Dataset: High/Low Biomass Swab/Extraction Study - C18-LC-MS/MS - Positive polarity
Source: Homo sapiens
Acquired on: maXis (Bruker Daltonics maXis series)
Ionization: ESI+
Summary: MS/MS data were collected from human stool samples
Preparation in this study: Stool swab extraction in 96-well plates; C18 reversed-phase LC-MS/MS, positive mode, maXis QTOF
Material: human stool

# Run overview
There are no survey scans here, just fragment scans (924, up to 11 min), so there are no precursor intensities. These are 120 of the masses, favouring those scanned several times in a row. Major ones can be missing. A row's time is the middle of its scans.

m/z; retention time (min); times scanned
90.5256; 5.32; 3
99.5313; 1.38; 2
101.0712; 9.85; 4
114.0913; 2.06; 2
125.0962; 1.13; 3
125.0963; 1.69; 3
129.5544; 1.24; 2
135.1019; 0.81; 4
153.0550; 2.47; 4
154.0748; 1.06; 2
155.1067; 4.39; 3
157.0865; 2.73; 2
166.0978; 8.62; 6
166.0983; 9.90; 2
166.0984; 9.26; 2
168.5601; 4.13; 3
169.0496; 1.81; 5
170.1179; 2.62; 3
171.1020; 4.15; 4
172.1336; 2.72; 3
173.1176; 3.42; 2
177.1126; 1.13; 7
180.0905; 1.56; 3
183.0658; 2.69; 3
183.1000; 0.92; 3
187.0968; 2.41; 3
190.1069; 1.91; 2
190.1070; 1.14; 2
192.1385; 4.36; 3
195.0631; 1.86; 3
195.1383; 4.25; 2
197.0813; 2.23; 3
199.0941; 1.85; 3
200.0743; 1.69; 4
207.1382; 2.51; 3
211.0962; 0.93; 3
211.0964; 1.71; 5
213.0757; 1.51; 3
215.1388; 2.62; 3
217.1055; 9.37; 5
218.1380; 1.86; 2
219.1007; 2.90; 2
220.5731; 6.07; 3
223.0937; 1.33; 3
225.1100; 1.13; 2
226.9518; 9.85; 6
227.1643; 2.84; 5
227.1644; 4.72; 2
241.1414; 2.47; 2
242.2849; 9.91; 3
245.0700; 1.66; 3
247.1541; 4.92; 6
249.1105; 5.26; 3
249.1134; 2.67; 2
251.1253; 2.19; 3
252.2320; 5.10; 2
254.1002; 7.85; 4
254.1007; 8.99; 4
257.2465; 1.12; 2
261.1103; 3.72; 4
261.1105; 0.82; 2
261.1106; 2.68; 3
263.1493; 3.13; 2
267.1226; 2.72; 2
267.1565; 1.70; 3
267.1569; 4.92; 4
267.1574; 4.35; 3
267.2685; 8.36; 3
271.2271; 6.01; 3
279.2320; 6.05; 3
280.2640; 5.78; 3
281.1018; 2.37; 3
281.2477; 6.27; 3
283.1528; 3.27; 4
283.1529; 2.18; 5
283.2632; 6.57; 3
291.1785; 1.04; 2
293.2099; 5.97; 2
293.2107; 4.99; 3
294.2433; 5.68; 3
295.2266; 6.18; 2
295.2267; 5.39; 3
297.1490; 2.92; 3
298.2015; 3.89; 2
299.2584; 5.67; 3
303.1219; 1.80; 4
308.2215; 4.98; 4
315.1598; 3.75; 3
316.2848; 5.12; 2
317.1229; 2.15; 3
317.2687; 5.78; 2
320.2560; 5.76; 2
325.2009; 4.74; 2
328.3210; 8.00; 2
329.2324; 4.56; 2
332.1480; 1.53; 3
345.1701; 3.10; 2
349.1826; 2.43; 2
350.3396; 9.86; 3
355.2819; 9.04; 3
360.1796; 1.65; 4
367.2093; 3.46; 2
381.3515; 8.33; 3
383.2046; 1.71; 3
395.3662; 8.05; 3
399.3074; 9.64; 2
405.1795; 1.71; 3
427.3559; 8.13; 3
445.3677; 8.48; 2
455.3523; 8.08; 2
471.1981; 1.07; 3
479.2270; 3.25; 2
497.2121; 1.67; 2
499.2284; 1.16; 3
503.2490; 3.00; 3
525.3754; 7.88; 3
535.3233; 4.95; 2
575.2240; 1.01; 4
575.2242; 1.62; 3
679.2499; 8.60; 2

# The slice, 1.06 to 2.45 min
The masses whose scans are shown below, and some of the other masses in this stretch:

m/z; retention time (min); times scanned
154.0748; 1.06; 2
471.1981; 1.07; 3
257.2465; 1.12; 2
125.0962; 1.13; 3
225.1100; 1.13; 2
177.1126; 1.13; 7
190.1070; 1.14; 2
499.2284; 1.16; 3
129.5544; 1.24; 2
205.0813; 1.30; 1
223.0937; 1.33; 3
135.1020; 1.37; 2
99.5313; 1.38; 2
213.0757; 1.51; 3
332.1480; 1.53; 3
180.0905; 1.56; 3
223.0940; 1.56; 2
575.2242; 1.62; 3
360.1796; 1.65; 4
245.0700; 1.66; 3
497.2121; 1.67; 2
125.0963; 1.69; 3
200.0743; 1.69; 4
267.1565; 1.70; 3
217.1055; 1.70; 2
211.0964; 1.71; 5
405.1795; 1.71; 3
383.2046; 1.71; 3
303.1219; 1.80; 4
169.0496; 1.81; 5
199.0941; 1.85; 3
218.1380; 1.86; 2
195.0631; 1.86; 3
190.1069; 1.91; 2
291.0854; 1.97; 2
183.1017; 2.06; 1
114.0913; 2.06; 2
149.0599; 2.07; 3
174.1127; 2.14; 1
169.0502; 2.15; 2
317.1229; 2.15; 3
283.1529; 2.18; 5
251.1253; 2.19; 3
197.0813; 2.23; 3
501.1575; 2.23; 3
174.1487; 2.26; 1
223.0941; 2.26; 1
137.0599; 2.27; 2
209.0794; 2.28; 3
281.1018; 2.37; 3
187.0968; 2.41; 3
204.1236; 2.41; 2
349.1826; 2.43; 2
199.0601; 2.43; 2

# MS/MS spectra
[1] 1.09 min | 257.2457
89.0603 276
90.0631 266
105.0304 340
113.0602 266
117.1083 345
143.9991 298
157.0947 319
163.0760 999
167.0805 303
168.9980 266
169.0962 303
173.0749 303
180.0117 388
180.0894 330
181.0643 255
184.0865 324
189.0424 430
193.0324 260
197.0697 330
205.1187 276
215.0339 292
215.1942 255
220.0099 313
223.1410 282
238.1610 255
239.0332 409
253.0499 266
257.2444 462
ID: Best ion formula, uncertain: C16H33O2+. A better scan would help confirm this. Some main peaks are unassigned, so the spectrum may be mixed.

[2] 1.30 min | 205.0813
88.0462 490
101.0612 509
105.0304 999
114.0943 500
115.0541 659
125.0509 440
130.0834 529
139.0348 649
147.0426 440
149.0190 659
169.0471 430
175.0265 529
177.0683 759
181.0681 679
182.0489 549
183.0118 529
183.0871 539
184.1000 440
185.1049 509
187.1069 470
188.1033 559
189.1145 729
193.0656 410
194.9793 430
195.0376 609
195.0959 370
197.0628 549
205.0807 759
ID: Losses from the precursor: C4H8 to 149.0190.

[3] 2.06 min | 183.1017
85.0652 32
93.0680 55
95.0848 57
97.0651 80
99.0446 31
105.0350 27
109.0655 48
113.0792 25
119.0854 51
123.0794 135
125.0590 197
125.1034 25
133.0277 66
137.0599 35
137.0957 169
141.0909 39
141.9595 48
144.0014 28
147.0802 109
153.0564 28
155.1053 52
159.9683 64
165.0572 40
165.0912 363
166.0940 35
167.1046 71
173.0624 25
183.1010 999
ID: Ion C10H15O3+, likely [M+H]+ of C10H14O3; structure open.
Assigned peaks: 85.0652 C5H9O+ loss of C5H6O2; 95.0848 C7H11+ loss of C3H4O3; 97.0651 C6H9O+ loss of C4H6O2; 99.0446 C5H7O2+ loss of C5H8O; 105.0350 C7H5O+; 109.0655 C7H9O+ loss of C3H6O2; 119.0854 C9H11+ loss of CH2O2 + H2O; 123.0794 C8H11O+ loss of C2H4O2; 125.0590 C7H9O2+ loss of C3H6O; 137.0599 C8H9O2+ loss of C2H6O; 137.0957 C9H13O+ loss of CH2O2; 141.0909 C8H13O2+ loss of C2H2O; 147.0802 C10H11O+ loss of 2 H2O; 155.1053 C9H15O2+ loss of CO; 165.0912 C10H13O2+ loss of H2O; 183.1010 C10H15O3+ (precursor)

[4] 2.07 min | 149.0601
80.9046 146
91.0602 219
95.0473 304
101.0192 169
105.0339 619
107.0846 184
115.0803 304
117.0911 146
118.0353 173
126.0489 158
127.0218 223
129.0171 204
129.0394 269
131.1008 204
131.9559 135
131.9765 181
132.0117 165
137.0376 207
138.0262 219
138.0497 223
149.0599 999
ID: Best ion formula, uncertain: C9H9O2+. Some main peaks are unassigned, so the spectrum may be mixed.

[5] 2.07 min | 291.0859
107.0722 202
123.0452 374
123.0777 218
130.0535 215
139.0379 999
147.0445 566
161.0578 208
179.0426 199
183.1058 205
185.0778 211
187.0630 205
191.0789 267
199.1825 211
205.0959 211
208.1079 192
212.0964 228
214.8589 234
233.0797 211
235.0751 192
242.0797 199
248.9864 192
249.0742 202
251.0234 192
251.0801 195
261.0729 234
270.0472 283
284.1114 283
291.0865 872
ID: The ion is C15H15O6+. A better scan would help confirm this. Some main peaks are unassigned, so the spectrum may be mixed.

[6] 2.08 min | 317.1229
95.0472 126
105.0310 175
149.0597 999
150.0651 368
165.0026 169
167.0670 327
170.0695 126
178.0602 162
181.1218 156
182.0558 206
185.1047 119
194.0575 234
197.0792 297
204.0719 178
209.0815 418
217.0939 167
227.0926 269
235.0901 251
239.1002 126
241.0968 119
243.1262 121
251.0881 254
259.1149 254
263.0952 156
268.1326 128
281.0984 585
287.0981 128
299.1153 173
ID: Best ion formula, uncertain: C14H21O8+. A better scan would help confirm this.

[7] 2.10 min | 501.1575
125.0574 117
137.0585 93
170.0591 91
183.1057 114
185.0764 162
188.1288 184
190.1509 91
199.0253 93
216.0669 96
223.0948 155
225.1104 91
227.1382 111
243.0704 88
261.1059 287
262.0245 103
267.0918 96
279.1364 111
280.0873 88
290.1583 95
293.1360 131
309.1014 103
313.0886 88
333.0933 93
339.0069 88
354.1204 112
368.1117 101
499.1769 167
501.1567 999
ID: Best ion formula, uncertain: C20H30NaO13+. This ion alone may not settle the call.

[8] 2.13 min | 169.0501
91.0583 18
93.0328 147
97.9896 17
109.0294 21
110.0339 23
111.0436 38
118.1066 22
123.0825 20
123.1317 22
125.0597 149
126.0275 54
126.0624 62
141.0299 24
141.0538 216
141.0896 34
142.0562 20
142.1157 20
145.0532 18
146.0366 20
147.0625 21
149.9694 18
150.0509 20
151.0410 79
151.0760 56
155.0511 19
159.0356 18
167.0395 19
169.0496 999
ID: Ion C8H9O4+, likely [M+H]+ of C8H8O4; structure open.
Assigned peaks: 93.0328 C6H5O+ loss of C2H4O3; 109.0294 C6H5O2+ loss of C2H4O2; 111.0436 C6H7O2+ loss of C2H2O2; 125.0597 C7H9O2+ loss of CO2; 141.0538 C7H9O3+ loss of CO; 169.0496 C8H9O4+ (precursor)

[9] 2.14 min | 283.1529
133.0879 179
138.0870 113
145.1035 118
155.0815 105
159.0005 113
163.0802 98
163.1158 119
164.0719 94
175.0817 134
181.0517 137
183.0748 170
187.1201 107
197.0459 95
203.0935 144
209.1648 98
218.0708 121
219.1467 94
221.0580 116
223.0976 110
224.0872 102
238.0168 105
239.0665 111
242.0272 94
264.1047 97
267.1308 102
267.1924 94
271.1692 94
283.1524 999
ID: Best ion formula, uncertain: C15H23O5+. A better scan would help confirm this. Some main peaks are unassigned, so the spectrum may be mixed.

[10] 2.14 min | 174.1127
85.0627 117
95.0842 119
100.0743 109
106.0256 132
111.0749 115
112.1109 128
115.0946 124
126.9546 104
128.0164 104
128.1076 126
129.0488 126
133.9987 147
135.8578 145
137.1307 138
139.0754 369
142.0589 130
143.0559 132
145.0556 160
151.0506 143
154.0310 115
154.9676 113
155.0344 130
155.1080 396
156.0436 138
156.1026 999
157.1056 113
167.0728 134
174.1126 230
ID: Ion C8H16NO3+, likely [M+H]+ of C8H15NO3; structure open. Some main peaks are unassigned, so the spectrum may be mixed.

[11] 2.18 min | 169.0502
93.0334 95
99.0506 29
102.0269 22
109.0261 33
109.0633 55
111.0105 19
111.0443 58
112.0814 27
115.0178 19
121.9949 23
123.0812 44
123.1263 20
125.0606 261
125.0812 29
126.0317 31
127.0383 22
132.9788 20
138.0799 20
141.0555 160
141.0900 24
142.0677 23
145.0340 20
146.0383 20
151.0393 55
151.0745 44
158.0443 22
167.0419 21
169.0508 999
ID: Ion C8H9O4+, likely [M+H]+ of C8H8O4; structure open.
Assigned peaks: 93.0334 C6H5O+ loss of C2H4O3; 111.0443 C6H7O2+ loss of C2H2O2; 125.0606 C7H9O2+ loss of CO2; 127.0383 C6H7O3+ loss of C2H2O; 141.0555 C7H9O3+ loss of CO; 151.0393 C8H7O3+ loss of H2O; 169.0508 C8H9O4+ (precursor)

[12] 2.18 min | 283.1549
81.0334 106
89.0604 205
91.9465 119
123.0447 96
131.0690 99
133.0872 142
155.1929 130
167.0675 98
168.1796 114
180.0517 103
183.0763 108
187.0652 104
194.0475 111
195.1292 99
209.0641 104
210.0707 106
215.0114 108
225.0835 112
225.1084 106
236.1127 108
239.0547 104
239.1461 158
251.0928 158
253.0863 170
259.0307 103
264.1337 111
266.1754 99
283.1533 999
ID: Best ion formula, uncertain: C15H23O5+. Some main peaks are unassigned, so the spectrum may be mixed.

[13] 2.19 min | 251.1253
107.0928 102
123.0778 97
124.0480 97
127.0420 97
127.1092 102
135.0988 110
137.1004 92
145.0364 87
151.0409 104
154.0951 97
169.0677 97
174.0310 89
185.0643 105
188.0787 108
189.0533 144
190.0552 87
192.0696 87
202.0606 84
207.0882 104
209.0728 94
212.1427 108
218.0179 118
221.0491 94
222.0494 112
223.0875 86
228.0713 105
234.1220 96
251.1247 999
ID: Best ion formula, uncertain: C12H20NaO4+. This ion alone may not settle the call.

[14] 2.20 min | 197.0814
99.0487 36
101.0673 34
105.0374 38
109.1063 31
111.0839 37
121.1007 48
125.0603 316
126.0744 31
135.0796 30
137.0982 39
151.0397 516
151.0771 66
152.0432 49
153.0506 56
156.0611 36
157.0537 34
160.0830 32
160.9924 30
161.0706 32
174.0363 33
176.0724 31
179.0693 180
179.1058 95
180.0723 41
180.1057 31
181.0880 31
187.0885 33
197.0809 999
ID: Ion C10H13O4+, likely [M+H]+ of C10H12O4; structure open. A better scan would help confirm this.
Assigned peaks: 125.0603 C7H9O2+ loss of C3H4O2; 135.0796 C9H11O+ loss of CH2O3; 151.0397 C8H7O3+ loss of C2H6O; 179.0693 C10H11O3+ loss of H2O; 197.0809 C10H13O4+ (precursor)

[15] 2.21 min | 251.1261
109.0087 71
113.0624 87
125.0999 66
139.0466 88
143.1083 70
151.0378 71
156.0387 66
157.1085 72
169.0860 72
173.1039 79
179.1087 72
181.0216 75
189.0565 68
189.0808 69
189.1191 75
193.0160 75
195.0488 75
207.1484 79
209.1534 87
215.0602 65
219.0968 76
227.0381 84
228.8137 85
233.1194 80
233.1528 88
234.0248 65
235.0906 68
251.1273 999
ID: Best ion formula, uncertain: C12H20NaO4+. This ion alone may not settle the call.

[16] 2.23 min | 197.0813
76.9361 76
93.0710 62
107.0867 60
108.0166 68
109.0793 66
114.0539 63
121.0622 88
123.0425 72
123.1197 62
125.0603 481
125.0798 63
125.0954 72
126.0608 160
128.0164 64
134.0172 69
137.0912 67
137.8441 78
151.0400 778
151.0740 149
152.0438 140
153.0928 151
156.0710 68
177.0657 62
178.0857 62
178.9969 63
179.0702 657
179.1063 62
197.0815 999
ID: Ion C10H13O4+, likely [M+H]+ of C10H12O4; structure open.
Assigned peaks: 93.0710 C7H9+; 107.0867 C8H11+ loss of C2H2O4; 125.0603 C7H9O2+ loss of C3H4O2; 125.0954 C8H13O+ loss of C2O3; 151.0400 C8H7O3+ loss of C2H6O; 151.0740 C9H11O2+ loss of CH2O2; 179.0702 C10H11O3+ loss of H2O; 197.0815 C10H13O4+ (precursor)

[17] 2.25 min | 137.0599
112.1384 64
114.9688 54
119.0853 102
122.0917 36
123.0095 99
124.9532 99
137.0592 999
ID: Best ion formula, uncertain: C8H9O2+.

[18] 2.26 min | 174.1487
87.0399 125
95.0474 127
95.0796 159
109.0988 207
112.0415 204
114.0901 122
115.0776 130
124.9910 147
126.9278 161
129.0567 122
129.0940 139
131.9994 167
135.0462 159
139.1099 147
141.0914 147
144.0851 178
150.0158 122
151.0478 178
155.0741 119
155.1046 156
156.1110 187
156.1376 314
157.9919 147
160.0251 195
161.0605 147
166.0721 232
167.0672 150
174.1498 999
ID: Best ion formula, uncertain: C9H20NO2+. Some main peaks are unassigned, so the spectrum may be mixed.

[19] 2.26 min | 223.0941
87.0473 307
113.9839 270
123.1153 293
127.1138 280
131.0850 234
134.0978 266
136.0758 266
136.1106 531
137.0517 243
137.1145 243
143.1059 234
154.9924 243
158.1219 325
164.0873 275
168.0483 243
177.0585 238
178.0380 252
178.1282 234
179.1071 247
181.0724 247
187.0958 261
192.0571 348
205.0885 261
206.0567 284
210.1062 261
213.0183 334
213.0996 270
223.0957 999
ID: Best ion formula, uncertain: C10H16NaO4+. This ion alone may not settle the call.

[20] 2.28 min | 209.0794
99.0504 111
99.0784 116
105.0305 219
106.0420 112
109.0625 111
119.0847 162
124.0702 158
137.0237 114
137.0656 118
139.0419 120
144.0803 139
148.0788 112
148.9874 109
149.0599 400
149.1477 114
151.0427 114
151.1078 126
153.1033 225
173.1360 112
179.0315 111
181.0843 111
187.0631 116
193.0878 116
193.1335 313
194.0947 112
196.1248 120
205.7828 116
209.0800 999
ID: Best ion formula, uncertain: C9H14NaO4+. A better scan would help confirm this. Some main peaks are unassigned, so the spectrum may be mixed.

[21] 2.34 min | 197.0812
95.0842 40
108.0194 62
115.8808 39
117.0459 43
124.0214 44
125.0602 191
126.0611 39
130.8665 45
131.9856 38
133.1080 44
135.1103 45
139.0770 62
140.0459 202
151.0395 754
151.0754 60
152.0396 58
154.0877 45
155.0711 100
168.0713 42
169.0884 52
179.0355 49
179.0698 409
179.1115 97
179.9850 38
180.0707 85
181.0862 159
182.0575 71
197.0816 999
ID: The ion is C10H13O4+.
Assigned peaks: 95.0842 C7H11+; 125.0602 C7H9O2+ loss of C3H4O2; 139.0770 C8H11O2+ loss of C2H2O2; 151.0395 C8H7O3+ loss of C2H6O; 151.0754 C9H11O2+ loss of CH2O2; 155.0711 C8H11O3+ loss of C2H2O; 179.0698 C10H11O3+ loss of H2O; 197.0816 C10H13O4+ (precursor)

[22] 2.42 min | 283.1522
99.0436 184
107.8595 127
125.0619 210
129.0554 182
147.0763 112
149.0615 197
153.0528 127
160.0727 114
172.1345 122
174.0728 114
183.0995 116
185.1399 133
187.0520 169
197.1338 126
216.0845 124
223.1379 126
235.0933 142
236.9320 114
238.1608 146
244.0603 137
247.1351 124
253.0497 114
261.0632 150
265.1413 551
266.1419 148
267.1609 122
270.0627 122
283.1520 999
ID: Best ion formula, uncertain: C15H23O5+. A better scan would help confirm this.

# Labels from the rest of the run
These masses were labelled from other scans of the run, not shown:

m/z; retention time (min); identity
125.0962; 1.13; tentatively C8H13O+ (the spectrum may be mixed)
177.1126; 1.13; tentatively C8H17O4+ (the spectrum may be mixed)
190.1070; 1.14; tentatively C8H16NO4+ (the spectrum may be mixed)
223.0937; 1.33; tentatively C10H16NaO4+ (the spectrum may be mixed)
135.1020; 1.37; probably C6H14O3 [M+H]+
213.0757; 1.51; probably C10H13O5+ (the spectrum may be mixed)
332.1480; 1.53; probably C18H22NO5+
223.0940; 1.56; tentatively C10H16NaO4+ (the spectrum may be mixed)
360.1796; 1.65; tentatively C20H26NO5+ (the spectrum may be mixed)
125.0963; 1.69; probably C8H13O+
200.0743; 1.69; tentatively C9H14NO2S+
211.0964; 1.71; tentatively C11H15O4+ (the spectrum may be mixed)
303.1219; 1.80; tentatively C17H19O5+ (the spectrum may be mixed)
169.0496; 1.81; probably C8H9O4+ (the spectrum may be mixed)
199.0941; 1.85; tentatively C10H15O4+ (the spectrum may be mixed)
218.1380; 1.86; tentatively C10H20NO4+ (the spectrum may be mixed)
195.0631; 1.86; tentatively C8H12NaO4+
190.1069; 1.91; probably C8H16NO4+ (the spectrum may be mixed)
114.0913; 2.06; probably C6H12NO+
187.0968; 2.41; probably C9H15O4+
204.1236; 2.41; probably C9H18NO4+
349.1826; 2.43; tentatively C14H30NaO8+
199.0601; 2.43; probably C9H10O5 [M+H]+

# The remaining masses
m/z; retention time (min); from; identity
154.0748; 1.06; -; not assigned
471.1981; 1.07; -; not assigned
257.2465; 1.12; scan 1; tentatively C16H33O2+ (the spectrum may be mixed)
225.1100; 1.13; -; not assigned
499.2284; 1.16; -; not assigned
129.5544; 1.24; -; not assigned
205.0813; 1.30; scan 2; not assigned
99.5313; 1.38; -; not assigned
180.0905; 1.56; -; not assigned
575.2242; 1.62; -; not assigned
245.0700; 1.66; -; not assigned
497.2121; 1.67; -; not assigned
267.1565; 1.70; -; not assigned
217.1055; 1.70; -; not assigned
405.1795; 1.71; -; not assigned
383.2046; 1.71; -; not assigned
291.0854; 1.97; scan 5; probably C15H15O6+ (the spectrum may be mixed)
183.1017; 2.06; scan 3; probably C10H14O3 [M+H]+
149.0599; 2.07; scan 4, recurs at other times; tentatively C9H9O2+ (the spectrum may be mixed) (perhaps background, or a peak's tail)
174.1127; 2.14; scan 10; probably C8H15NO3 [M+H]+ (the spectrum may be mixed)
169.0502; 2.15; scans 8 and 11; probably C8H8O4 [M+H]+
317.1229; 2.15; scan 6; tentatively C14H21O8+
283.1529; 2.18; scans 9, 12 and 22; tentatively C15H23O5+ (the spectrum may be mixed)
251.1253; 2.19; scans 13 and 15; tentatively C12H20NaO4+
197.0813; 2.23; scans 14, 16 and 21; probably C10H12O4 [M+H]+
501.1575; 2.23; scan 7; tentatively C20H30NaO13+
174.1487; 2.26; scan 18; tentatively C9H20NO2+ (the spectrum may be mixed)
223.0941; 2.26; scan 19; tentatively C10H16NaO4+
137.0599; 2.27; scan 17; tentatively C8H9O2+
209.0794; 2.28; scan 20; tentatively C9H14NaO4+ (the spectrum may be mixed)
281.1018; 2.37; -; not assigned